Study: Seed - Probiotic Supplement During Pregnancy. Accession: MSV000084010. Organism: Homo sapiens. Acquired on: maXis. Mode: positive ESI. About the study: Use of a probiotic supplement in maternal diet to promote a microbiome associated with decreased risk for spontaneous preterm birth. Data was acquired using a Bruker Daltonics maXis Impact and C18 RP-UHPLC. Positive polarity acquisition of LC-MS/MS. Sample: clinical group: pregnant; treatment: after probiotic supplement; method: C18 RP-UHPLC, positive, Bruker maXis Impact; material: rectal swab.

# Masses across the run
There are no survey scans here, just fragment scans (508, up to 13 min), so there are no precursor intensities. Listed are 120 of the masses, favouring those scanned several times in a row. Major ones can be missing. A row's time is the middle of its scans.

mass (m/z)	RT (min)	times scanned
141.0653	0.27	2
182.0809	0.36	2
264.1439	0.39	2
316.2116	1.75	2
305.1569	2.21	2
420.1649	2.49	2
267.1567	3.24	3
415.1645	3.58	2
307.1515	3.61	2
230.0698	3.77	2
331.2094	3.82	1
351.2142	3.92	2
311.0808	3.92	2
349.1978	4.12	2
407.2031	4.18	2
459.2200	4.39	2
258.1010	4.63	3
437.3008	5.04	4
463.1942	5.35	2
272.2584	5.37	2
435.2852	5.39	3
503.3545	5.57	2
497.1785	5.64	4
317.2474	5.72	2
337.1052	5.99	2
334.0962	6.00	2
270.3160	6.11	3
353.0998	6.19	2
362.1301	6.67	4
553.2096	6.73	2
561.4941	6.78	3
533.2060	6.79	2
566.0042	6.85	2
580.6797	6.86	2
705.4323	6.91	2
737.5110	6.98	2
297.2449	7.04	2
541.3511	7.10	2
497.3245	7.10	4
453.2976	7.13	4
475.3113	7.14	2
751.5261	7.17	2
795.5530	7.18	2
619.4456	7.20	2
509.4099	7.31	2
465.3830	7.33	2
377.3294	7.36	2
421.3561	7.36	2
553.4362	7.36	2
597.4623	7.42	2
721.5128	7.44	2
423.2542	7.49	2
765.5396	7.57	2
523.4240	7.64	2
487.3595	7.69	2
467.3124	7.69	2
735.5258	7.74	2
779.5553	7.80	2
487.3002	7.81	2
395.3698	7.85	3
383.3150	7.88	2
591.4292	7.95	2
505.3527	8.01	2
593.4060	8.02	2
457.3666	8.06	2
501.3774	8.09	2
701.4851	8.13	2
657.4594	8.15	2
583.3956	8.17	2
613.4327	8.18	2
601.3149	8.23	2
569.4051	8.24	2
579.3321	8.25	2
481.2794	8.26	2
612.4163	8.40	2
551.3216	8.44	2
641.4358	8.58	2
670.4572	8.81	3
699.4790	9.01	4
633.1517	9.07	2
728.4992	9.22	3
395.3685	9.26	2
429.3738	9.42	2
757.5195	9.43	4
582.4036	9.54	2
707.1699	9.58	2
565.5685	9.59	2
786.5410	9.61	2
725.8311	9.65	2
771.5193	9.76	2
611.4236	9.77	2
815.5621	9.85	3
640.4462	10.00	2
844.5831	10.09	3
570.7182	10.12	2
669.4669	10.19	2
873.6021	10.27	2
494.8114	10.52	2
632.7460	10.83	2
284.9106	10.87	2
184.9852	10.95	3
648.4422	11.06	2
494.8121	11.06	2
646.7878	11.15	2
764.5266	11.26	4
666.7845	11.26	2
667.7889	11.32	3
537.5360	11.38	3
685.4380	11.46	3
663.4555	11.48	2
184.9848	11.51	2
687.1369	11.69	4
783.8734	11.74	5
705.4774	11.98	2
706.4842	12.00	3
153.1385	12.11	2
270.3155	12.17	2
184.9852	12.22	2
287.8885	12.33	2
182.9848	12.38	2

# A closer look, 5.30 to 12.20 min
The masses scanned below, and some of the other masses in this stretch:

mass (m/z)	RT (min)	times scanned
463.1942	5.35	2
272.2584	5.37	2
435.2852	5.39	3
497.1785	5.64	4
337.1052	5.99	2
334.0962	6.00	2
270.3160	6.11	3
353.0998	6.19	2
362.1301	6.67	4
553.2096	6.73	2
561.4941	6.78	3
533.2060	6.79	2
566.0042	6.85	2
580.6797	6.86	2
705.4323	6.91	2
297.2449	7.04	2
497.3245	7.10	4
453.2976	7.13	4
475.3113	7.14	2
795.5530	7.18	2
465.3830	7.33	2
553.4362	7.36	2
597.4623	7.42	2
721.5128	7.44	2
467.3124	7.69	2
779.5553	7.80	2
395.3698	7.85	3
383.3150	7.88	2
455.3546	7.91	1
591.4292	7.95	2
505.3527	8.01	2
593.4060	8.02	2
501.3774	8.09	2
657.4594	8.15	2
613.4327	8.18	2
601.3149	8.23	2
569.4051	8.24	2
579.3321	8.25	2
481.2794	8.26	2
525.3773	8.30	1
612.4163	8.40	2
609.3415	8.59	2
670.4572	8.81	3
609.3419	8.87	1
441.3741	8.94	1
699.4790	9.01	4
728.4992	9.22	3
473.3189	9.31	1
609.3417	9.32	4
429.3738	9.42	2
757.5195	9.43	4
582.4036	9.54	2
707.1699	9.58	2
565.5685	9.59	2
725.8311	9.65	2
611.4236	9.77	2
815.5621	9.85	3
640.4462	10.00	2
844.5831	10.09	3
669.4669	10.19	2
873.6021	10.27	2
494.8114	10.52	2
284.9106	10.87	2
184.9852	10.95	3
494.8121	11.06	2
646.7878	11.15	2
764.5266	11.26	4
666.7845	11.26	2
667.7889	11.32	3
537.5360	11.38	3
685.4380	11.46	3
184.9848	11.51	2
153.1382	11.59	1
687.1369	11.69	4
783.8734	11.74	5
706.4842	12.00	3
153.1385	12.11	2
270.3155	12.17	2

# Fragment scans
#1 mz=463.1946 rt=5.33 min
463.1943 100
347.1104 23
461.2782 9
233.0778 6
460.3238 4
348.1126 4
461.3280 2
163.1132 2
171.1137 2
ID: Ion C22H32NaO9+, likely [M+Na]+ of C22H32O9; structure open. This scan alone may not settle the call.

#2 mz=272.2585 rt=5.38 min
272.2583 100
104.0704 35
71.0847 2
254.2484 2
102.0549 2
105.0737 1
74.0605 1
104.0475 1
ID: Likely 2-(Dodecyldimethylammonio)acetate, CCCCCCCCCCCC[N+](C)(C)CC(=O)[O-] or a close isomer (C16H33NO2, [M+H]+). Class: Carboxylic acids and derivatives.

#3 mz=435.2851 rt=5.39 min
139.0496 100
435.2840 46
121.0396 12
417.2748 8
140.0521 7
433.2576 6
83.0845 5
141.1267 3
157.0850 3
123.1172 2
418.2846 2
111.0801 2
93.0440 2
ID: Ion C24H39N2O5+, likely [M+H]+ of C24H38N2O5; structure open.

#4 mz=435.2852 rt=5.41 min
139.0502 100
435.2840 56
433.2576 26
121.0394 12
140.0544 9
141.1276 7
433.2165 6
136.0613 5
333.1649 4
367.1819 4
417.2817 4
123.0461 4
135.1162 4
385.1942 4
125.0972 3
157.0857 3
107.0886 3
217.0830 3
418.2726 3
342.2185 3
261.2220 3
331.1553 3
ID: Tentative composition C24H39N2O5+.

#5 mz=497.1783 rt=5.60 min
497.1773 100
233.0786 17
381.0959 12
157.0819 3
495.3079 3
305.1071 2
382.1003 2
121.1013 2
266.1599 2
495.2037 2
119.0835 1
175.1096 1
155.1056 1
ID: Ion C25H30NaO9+, likely [M+Na]+ of C25H30O9; structure open.

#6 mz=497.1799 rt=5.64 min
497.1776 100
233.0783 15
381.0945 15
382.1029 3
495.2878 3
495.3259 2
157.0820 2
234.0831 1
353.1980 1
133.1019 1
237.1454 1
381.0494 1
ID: Ion C25H30NaO9+, likely [M+Na]+ of C25H30O9; structure open.

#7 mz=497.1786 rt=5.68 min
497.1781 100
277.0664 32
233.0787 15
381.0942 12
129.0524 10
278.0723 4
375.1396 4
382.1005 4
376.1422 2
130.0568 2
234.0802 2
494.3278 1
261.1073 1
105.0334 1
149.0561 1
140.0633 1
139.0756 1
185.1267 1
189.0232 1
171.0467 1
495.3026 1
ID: Ion C25H30NaO9+, likely [M+Na]+ of C25H30O9; structure open.

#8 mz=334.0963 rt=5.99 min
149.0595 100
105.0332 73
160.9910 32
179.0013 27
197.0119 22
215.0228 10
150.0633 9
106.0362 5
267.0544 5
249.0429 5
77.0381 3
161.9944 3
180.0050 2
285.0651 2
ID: No formula scored well. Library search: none.

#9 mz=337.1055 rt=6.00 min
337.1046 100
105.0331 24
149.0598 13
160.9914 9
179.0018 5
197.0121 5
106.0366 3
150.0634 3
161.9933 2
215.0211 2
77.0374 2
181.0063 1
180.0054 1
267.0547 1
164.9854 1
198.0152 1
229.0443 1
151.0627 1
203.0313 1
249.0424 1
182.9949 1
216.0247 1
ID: [M+Na]+ of C18H18O5, probably Diethylene glycol dibenzoate, O=C(OCCOCCOC(=O)c1ccccc1)c1ccccc1. Class: Benzene and substituted derivatives.
Chance of each structure for C18H18O5 [M+Na]+:
- Diethylene glycol dibenzoate, O=C(OCCOCCOC(=O)c1ccccc1)c1ccccc1 (87%)
- something else (13%)

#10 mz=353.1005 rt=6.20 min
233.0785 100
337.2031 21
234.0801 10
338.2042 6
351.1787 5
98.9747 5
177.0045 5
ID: Ion C18H18NaO6+, likely [M+Na]+ of C18H18O6; structure open.
Chance of each structure for C18H18O6 [M+Na]+:
- 4-(2-hydroxybenzoyl)oxybutyl 2-hydroxybenzoate, O=C(OCCCCOC(=O)c1ccccc1O)c1ccccc1O (in silico) (7%)
- 3-(2-hydroxybenzoyl)oxybutyl 2-hydroxybenzoate, CC(CCOC(=O)c1ccccc1O)OC(=O)c1ccccc1O (5%)
- something else (88%)

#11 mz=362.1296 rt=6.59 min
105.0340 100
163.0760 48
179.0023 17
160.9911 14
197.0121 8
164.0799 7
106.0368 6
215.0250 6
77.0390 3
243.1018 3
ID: No formula scored well. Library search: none.

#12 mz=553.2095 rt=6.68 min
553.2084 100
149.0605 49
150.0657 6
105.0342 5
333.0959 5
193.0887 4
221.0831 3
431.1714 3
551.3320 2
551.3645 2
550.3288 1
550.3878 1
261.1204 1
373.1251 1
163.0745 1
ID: Tentative composition C28H34NaO10+. This scan alone may not settle the call.
Chance of each structure for C28H34O10 [M+Na]+:
- bis[2-(2-benzoyloxyethoxy)ethyl] hexanedioate, O=C(CCCCC(=O)OCCOCCOC(=O)c1ccccc1)OCCOCCOC(=O)c1ccccc1 (34%)
- something else (66%)

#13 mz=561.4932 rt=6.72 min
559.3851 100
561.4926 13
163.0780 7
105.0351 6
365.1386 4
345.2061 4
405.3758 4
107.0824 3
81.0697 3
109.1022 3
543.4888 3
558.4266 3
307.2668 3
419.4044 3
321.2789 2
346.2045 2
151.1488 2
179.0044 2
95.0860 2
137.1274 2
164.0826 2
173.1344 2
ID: Tentative composition C36H65O4+. This scan alone may not settle the call. Some main peaks are unassigned, so the spectrum may be mixed.

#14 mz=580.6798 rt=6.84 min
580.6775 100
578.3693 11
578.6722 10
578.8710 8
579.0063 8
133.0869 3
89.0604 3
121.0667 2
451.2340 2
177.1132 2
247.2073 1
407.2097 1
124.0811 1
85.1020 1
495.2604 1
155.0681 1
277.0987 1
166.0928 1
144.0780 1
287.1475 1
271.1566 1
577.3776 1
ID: Low-mass fragments fit 89.0604 C4H9O2+, 85.1020 C6H13+. No formula scored well. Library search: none.

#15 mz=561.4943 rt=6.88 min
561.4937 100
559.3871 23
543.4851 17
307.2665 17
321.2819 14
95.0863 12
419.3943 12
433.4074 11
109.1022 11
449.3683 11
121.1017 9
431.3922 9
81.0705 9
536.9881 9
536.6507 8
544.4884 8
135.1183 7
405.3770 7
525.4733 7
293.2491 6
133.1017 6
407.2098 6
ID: Mass differences fit H2O to 543.4851, 2 H2O to 525.4733. Tentative composition C36H65O4+. This scan alone may not settle the call.

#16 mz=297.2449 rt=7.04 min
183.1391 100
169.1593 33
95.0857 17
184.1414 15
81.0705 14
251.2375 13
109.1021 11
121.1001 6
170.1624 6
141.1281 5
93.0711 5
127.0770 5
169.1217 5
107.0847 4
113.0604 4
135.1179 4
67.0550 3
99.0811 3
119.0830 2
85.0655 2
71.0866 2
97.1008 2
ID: Mass differences fit CH2O2 to 251.2375. Ion C18H33O3+, likely [M+H]+ of C18H32O3; structure open.

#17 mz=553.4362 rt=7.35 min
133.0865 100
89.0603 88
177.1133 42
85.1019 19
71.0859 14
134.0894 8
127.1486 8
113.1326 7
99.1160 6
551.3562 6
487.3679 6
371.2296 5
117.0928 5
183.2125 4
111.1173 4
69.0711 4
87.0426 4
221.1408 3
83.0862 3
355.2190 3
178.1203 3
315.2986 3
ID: Ion C29H61O9+, likely [M+H]+ of C29H60O9; structure open.
Chance of each structure for C29H60O9 [M+H]+:
- CCCCCCCCCCCCCOCCOCCOCCOCCOCCOCCOCCOCCO (28%)
- something else (72%)

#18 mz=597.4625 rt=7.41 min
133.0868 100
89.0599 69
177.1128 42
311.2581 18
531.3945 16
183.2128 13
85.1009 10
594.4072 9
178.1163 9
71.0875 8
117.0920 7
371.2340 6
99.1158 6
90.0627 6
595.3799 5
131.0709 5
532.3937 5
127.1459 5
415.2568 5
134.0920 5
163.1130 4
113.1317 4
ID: Ion C31H65O10+, likely [M+H]+ of C31H64O10; structure open. Class: Organooxygen compounds.
Chance of each structure for C31H64O10 [M+H]+:
- CCCCCCCCCCCCCOCCOCCOCCOCCOCCOCCOCCOCCOCCO (29%)
- CC(C)CCCCCCCCCCOCCOCCOCCOCCOCCOCCOCCOCCOCCO (4%)
- something else (67%)

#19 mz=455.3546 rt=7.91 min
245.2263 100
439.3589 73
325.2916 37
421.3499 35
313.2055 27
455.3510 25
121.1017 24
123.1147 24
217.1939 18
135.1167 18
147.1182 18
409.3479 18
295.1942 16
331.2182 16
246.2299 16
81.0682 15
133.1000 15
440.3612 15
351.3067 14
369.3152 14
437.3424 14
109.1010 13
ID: Ion formula C30H47O3+; adduct and structure open.

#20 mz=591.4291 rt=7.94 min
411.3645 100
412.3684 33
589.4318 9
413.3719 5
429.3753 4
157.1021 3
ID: Ion C35H59O7+, likely [M+H]+ of C35H58O7; structure open.
Chance of each structure for C35H58O7 [M+H]+:
- CCC(CCC(C)C1CCC2C3C(=O)C=C4CC(OC5OC(CO)C(O)C(O)C5O)CCC4(C)C3CCC12C)C(C)C (47%)
- something else (53%)

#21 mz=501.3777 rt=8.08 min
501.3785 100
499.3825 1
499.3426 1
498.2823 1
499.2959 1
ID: Tentative composition C28H53O7+. Another ion of the same compound would help confirm this.

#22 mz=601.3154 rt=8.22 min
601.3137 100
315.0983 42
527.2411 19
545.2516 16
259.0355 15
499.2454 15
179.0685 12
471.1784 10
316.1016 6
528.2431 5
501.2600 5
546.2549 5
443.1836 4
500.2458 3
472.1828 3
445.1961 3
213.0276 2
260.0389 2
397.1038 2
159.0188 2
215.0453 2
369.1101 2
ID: Mass differences fit C4H8 to 545.2516. Ion C28H51NaO10P+, likely [M+Na]+ of C28H51O10P; structure open. This scan alone may not settle the call.

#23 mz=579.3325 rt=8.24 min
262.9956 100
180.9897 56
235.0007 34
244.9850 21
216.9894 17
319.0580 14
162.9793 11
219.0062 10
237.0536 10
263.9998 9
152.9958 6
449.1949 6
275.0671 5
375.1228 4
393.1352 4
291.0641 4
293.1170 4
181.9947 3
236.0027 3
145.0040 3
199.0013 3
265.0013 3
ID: Comes out with scan 22, and the two masses fit one molecule, C28H51O10P, as [M+Na]+ there and [M+H]+ here. The ion is then C28H52O10P+.
Chance of each structure for C28H51O10P [M+H]+:
- CCCCOC(=O)CC(C(=O)OCCCC)P(=O)(OCCCC)C(CC(=O)OCCCC)C(=O)OCCCC (in silico) (13%)
- something else (87%)

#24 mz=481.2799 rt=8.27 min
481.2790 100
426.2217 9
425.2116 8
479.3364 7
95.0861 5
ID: Mass differences fit C4H8 to 425.2116. Tentative composition C32H37N2O2+. This scan alone may not settle the call.

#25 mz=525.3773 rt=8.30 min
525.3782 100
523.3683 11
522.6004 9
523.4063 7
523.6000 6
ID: Ion formula C28H54NaO7+; adduct and structure open. This scan alone may not settle the call.

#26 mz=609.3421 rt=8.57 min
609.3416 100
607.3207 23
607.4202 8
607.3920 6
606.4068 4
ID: Reads as siloxane background ion. This scan alone may not settle the call.

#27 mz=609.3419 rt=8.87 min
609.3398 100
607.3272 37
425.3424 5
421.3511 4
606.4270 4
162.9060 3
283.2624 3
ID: Reads as siloxane background ion. This scan alone may not settle the call.

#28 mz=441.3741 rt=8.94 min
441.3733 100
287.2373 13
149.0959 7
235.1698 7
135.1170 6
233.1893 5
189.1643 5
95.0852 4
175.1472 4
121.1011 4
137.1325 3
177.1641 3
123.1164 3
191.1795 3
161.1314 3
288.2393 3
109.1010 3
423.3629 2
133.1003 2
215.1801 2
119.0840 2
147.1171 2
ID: Tentative: 11-oxo-alpha-amyrin (C30H48O2, [M+H]+), CC1CCC2(C)CCC3(C)C(=CC(=O)C4C5(C)CCC(O)C(C)(C)C5CCC43C)C2C1C, or a close isomer.

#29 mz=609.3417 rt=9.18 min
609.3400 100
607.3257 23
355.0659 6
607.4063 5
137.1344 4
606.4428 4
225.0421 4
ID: Reads as siloxane background ion. This scan alone may not settle the call.

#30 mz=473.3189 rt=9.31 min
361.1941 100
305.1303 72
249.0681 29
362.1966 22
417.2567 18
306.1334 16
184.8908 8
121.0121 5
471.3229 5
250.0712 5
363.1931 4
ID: Ion C29H46O3P+, likely [M+H]+ of C29H45O3P; structure open.
Chance of each structure for C29H45O3P [M+H]+:
- CC(C)(C)c1ccc(OP(C)(=O)Oc2ccc(C(C)(C)C)cc2C(C)(C)C)c(C(C)(C)C)c1 (25%)
- bis(2,4-ditert-butylphenyl) methyl phosphite, COP(Oc1ccc(C(C)(C)C)cc1C(C)(C)C)Oc1ccc(C(C)(C)C)cc1C(C)(C)C (14%)
- Cc1cc(C(C)(C)C)c(OP(O)Oc2ccc(C(C)(C)C)cc2C(C)(C)C)c(C(C)(C)C)c1 (11%)
- something else (50%)

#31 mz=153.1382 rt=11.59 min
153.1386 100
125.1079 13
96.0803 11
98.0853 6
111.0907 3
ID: Ion formula C9H17N2+; adduct and structure open. Class: Azepanes.

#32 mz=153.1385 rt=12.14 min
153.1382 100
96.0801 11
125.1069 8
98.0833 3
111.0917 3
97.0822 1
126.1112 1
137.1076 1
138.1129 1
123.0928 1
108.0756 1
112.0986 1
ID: Ion formula C9H17N2+; adduct and structure open. Class: Azepanes.

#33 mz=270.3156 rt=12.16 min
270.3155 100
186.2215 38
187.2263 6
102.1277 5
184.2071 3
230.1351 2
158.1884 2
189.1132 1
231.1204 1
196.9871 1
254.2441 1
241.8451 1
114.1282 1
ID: Ion formula C18H40N+; adduct and structure open.

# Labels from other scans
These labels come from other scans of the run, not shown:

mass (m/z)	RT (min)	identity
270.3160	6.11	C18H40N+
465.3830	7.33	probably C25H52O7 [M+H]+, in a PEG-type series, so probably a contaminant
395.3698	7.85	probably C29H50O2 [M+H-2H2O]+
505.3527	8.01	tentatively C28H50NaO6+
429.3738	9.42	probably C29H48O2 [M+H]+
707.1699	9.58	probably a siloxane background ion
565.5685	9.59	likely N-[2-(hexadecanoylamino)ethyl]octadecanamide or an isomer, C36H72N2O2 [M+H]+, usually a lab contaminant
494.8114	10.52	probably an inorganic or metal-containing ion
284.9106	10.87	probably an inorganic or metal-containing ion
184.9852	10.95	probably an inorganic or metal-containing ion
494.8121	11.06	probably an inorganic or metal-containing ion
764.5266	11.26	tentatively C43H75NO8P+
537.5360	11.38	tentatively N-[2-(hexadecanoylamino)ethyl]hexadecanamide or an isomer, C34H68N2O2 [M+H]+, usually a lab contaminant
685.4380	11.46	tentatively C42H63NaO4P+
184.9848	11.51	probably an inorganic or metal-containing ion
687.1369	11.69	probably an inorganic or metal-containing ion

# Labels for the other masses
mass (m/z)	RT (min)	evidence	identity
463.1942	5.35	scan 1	probably C22H32O9 [M+Na]+
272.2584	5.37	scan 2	likely 2-(Dodecyldimethylammonio)acetate or an isomer, C16H33NO2 [M+H]+, usually a lab contaminant
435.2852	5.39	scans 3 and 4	probably C24H38N2O5 [M+H]+
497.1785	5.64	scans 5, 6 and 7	probably C25H30O9 [M+Na]+
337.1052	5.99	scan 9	likely Diethylene glycol dibenzoate, C18H18O5 [M+Na]+, usually a lab contaminant
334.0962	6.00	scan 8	unlabelled
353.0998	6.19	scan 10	probably C18H18O6 [M+Na]+
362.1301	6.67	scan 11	unlabelled
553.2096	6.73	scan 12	tentatively C28H34NaO10+
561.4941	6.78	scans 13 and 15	tentatively C36H65O4+ (the spectrum may be mixed)
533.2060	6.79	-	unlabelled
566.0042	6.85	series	likely a PEG-type polymer or detergent, in a series 44.026 Da apart in neutral mass
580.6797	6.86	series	likely a PEG-type polymer or detergent, in a series 44.026 Da apart in neutral mass
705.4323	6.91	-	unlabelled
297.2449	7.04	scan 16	probably C18H32O3 [M+H]+
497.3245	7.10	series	likely a PEG-type polymer or detergent, in a series 44.026 Da apart in neutral mass
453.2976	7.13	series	likely a PEG-type polymer or detergent, in a series 44.026 Da apart in neutral mass
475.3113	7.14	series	likely a PEG-type polymer or detergent, in a series 44.026 Da apart in neutral mass
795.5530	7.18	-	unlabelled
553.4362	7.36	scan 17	probably C29H60O9 [M+H]+, in a PEG-type series, so probably a contaminant
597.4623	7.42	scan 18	probably C31H64O10 [M+H]+, in a PEG-type series, so probably a contaminant
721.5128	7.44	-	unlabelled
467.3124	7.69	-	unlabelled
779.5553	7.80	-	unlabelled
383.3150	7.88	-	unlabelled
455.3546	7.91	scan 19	C30H47O3+
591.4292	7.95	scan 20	probably C35H58O7 [M+H]+
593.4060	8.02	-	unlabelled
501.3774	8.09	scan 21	tentatively C28H53O7+, in a PEG-type series, so probably a contaminant
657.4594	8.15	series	likely a PEG-type polymer or detergent, in a series 44.026 Da apart in neutral mass
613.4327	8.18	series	likely a PEG-type polymer or detergent, in a series 44.026 Da apart in neutral mass
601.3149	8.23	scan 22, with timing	probably [M+Na]+ of the molecule that gives 579.3321 (C28H51O10P)
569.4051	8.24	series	likely a PEG-type polymer or detergent, in a series 44.026 Da apart in neutral mass
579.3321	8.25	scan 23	probably C28H51O10P [M+H]+
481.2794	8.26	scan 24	tentatively C32H37N2O2+
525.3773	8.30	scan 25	probably C28H54NaO7+, in a PEG-type series, so probably a contaminant
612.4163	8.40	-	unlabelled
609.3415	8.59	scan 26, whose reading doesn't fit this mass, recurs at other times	unlabelled (perhaps background, or a peak's tail)
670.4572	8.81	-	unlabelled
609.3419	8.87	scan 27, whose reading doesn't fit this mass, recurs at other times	unlabelled (perhaps background, or a peak's tail)
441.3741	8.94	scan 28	tentatively 11-oxo-alpha-amyrin or an isomer, C30H48O2 [M+H]+
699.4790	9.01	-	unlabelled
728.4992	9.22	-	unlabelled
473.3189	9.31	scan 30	probably C29H45O3P [M+H]+
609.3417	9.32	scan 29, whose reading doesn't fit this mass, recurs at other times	unlabelled (perhaps background, or a peak's tail)
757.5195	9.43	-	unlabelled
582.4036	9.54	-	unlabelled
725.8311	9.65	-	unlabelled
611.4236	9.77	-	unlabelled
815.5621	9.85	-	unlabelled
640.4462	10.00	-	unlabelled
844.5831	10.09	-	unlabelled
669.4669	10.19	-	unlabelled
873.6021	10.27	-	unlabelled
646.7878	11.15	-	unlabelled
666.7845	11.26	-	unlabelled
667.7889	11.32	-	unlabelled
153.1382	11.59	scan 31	C9H17N2+
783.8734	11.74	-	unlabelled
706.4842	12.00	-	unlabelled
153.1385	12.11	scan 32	C9H17N2+
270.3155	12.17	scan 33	C18H40N+

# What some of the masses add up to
- At 8.25 min, 2 masses probably come from one molecule, C28H51O10P: 579.3321 [M+H]+ and 601.3149 [M+Na]+.